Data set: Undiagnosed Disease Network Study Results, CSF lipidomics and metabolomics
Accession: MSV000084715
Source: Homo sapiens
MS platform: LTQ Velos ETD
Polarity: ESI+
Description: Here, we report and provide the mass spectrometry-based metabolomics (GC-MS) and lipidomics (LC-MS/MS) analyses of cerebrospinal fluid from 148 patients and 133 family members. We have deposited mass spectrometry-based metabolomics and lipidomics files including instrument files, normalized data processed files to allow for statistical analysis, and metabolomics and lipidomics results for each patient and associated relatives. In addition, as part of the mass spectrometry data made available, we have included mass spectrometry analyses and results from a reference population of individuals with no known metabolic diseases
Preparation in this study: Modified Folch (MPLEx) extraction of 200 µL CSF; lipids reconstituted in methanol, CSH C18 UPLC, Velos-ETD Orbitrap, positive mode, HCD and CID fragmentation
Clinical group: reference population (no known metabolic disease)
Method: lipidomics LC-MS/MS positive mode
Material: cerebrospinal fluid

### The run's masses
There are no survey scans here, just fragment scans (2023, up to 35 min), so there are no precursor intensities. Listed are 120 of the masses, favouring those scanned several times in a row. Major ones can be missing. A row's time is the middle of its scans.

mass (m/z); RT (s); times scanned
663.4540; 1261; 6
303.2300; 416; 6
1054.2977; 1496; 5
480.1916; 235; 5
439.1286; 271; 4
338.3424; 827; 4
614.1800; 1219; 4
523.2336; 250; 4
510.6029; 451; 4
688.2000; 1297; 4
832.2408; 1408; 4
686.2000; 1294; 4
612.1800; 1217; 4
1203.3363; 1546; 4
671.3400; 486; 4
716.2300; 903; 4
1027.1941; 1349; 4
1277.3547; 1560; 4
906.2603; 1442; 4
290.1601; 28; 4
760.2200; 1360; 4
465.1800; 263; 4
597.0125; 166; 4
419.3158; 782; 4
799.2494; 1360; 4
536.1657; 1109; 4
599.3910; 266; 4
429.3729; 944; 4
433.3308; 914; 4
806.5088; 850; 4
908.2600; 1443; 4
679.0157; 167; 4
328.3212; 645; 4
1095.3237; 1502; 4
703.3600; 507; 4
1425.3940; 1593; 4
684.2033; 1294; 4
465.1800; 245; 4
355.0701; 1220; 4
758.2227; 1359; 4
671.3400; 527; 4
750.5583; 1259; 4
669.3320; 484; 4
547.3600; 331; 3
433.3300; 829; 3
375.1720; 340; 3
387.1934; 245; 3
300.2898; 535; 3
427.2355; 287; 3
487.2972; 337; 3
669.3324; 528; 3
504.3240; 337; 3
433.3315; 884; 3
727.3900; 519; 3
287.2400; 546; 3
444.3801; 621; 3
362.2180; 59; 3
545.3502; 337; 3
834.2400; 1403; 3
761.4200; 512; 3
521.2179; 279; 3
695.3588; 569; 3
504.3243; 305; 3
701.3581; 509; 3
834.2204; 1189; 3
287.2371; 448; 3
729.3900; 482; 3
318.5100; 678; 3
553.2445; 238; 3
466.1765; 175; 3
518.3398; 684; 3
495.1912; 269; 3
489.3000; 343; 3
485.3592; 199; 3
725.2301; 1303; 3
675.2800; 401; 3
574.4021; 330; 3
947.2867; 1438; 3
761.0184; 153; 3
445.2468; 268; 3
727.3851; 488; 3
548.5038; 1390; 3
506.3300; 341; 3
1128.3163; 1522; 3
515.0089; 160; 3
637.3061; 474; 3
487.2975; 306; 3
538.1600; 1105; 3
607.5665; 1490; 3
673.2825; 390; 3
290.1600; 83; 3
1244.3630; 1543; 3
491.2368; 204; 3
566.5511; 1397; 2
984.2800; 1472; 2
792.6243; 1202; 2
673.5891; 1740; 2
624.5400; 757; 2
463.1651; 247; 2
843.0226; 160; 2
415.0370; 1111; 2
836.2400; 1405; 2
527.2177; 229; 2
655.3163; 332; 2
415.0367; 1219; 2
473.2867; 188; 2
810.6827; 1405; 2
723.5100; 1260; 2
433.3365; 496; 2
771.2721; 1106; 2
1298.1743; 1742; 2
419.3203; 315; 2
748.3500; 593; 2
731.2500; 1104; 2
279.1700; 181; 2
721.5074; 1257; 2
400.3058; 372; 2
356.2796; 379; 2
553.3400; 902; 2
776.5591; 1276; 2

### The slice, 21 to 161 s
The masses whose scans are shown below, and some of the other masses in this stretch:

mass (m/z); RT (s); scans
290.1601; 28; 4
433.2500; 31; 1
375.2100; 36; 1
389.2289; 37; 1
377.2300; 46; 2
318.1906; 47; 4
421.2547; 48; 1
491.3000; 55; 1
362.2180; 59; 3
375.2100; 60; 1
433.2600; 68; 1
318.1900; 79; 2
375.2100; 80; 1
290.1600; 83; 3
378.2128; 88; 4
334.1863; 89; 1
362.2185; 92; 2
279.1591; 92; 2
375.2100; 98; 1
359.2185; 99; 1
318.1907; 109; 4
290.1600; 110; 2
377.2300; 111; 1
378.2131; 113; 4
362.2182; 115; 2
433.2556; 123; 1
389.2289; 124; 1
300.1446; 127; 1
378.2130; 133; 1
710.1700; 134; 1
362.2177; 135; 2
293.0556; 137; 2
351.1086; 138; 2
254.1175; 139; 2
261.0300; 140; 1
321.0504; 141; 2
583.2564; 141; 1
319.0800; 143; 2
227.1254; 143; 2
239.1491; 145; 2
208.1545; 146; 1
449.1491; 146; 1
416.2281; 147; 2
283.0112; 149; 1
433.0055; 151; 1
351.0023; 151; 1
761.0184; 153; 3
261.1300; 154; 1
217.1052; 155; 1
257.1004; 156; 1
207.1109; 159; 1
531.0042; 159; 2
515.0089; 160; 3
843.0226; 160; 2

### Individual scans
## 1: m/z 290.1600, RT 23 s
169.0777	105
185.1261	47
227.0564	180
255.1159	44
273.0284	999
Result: Composition C13H24NO6+; not identified further. This scan alone may not settle the call. Some main peaks are unassigned, so the spectrum may be mixed.

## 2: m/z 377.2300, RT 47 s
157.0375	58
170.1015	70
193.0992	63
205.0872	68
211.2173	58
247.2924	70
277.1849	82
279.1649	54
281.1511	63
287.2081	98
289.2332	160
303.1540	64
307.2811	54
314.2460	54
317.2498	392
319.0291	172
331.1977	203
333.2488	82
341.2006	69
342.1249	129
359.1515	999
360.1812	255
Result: Tentative composition C20H34NaO5+. This scan alone may not settle the call. Some main peaks are unassigned, so the spectrum may be mixed.

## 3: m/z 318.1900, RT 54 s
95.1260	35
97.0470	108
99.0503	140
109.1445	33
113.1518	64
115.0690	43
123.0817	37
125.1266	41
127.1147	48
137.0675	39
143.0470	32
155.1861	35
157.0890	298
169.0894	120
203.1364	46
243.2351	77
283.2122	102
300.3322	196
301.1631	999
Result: Composition C15H28NO6+; not identified further. This scan alone may not settle the call.

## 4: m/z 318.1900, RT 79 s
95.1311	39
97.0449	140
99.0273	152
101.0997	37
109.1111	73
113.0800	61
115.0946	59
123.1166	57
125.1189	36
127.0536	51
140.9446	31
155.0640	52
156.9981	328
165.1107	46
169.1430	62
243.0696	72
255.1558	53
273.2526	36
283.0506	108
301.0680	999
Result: Composition C15H28NO6+; not identified further. This scan alone may not settle the call. Some main peaks are unassigned, so the spectrum may be mixed.

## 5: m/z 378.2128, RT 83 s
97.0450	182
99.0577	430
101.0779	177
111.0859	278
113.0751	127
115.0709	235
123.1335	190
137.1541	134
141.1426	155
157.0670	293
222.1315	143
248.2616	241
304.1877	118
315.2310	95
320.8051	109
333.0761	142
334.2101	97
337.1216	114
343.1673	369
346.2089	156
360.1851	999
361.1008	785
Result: Tentative composition C17H32NO8+. This scan alone may not settle the call. Some main peaks are unassigned, so the spectrum may be mixed.

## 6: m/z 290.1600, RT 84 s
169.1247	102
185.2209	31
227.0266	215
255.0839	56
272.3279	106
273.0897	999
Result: Composition C13H24NO6+; not identified further. This scan alone may not settle the call. Some main peaks are unassigned, so the spectrum may be mixed.

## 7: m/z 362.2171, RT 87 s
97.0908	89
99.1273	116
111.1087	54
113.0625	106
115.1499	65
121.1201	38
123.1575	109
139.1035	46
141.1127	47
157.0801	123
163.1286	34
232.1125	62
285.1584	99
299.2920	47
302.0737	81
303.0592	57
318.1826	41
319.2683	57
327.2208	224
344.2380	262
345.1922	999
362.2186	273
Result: C17H32NO7+; most likely C17H28O7 as [M+NH4]+. No structure assigned. This scan alone may not settle the call.
Assigned peaks: 345.1922 = C17H29O7+ (loss of NH3) | 362.2186 = C17H32NO7+ precursor

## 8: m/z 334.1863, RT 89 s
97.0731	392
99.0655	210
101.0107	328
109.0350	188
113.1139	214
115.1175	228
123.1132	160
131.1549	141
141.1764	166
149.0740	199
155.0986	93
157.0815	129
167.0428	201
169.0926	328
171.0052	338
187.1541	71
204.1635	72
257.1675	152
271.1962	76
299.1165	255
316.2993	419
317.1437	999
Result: Tentative composition C15H28NO7+. This scan alone may not settle the call. Some main peaks are unassigned, so the spectrum may be mixed.

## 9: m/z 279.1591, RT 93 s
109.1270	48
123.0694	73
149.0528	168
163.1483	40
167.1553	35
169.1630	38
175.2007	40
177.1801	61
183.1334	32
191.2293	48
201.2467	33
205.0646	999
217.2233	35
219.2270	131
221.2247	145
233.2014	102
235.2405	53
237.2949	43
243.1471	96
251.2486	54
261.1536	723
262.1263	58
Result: Tentative composition C16H23O4+. Some main peaks are unassigned, so the spectrum may be mixed.

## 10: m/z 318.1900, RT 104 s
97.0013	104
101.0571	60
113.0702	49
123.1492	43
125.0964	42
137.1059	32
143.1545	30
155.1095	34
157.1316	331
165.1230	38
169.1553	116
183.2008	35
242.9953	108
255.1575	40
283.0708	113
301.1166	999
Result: Composition C15H28NO6+; not identified further. This scan alone may not settle the call. Some main peaks are unassigned, so the spectrum may be mixed.

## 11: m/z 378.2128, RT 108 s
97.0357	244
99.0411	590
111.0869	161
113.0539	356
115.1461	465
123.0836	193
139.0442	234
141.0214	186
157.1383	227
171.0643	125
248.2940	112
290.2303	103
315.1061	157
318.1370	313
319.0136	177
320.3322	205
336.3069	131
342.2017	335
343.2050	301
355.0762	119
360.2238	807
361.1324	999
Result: Tentative composition C17H32NO8+. This scan alone may not settle the call. Some main peaks are unassigned, so the spectrum may be mixed.

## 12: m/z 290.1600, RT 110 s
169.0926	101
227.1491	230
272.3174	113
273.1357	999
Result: Composition C13H24NO6+; not identified further. This scan alone may not settle the call.

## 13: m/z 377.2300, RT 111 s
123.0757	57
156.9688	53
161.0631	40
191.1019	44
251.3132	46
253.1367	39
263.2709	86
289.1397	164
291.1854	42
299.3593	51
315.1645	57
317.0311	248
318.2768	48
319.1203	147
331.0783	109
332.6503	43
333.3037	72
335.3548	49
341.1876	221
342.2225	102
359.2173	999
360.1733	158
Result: Tentative formulas, best first: C17H33N2O7+, score 0.12. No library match.

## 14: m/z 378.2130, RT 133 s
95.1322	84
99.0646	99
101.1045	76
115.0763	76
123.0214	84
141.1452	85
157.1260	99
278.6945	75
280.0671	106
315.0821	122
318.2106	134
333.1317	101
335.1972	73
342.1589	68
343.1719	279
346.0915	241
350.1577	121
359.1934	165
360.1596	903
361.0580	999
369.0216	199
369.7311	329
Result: Tentative composition C17H32NO8+. This scan alone may not settle the call. Some main peaks are unassigned, so the spectrum may be mixed.

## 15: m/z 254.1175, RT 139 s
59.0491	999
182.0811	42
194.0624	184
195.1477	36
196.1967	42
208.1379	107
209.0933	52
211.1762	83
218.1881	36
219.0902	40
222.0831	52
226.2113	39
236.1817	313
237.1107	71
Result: Tentative composition C16H16NO2+. This scan alone may not settle the call.
Assigned peaks: 59.0491 = C3H7O+

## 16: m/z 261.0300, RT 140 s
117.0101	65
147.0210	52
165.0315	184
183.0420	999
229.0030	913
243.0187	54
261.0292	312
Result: Likely metal adduct ion.

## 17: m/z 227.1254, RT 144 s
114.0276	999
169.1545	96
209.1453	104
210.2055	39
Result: Tentative composition C8H15N6O2+. Another ion of the same compound would help confirm this.

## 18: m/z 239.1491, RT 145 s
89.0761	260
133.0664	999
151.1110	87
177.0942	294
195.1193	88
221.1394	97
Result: Composition C10H23O6+; not identified further. This scan alone may not settle the call. Some main peaks are unassigned, so the spectrum may be mixed.

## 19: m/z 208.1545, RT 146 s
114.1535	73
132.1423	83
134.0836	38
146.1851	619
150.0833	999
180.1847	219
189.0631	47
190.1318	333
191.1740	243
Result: Composition C9H22NO4+; not identified further. This scan alone may not settle the call.

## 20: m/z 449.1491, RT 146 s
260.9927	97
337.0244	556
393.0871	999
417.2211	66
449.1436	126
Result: Losses from the precursor: C4H8 to 393.0871. Tentative formulas, best first: C20H25N4O6S+, score 0.31. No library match.

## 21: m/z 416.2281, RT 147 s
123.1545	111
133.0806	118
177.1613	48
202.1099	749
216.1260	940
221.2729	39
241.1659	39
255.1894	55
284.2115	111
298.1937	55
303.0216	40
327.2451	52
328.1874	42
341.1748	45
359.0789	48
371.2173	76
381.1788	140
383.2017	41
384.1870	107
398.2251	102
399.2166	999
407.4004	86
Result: Composition C20H34NO8+; not identified further. This scan alone may not settle the call. Some main peaks are unassigned, so the spectrum may be mixed.

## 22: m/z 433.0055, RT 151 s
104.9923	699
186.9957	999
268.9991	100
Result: Reads as salt cluster ion (C10H15O10Na6+).

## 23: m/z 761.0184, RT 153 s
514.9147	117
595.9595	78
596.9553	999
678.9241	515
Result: Reads as salt cluster ion (C18H27O18Na10+). This scan alone may not settle the call.

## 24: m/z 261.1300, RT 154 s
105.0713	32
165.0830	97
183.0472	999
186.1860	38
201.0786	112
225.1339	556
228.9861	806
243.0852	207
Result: Tentative composition C10H22NaO6+. Another ion of the same compound would help confirm this.

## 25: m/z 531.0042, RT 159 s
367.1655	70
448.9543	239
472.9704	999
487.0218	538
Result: Likely inorganic or metal-containing ion. This scan alone may not settle the call.

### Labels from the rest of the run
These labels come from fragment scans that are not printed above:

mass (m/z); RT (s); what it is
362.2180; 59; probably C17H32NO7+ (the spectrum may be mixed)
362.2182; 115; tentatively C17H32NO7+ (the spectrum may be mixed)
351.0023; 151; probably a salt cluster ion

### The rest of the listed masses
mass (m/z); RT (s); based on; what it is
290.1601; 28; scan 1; probably C13H24NO6+ (the spectrum may be mixed)
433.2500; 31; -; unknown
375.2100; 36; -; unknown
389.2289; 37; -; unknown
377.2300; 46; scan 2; tentatively C20H34NaO5+ (the spectrum may be mixed)
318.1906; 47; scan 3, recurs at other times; probably C15H28NO6+ (perhaps background, or a peak's tail)
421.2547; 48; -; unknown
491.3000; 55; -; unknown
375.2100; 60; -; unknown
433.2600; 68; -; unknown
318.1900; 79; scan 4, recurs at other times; probably C15H28NO6+ (the spectrum may be mixed) (perhaps background, or a peak's tail)
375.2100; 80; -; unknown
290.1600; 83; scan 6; probably C13H24NO6+ (the spectrum may be mixed)
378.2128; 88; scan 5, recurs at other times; tentatively C17H32NO8+ (the spectrum may be mixed) (perhaps background, or a peak's tail)
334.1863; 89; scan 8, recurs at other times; tentatively C15H28NO7+ (the spectrum may be mixed) (perhaps background, or a peak's tail)
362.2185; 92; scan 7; probably C17H28O7 [M+NH4]+
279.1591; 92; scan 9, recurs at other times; tentatively C16H23O4+ (the spectrum may be mixed) (perhaps background, or a peak's tail)
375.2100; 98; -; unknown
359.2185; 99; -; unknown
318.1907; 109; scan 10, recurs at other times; probably C15H28NO6+ (the spectrum may be mixed) (perhaps background, or a peak's tail)
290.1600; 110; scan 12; probably C13H24NO6+
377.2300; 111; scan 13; unknown
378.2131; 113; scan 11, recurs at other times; tentatively C17H32NO8+ (the spectrum may be mixed) (perhaps background, or a peak's tail)
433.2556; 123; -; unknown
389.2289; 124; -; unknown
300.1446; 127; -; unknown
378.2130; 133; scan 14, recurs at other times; tentatively C17H32NO8+ (the spectrum may be mixed) (perhaps background, or a peak's tail)
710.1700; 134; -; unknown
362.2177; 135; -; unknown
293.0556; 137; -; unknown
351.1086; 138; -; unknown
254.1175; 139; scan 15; tentatively C16H16NO2+
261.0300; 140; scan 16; probably a metal adduct ion
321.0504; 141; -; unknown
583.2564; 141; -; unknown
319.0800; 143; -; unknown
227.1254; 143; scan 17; tentatively C8H15N6O2+
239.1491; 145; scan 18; probably C10H23O6+ (the spectrum may be mixed)
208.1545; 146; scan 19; probably C9H22NO4+
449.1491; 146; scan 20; unknown
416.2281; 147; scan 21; probably C20H34NO8+ (the spectrum may be mixed)
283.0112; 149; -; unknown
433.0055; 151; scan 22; probably a salt cluster ion
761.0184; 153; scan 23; probably a salt cluster ion
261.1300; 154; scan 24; tentatively C10H22NaO6+
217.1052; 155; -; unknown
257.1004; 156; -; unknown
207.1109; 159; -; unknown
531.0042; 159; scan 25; probably an inorganic or metal-containing ion
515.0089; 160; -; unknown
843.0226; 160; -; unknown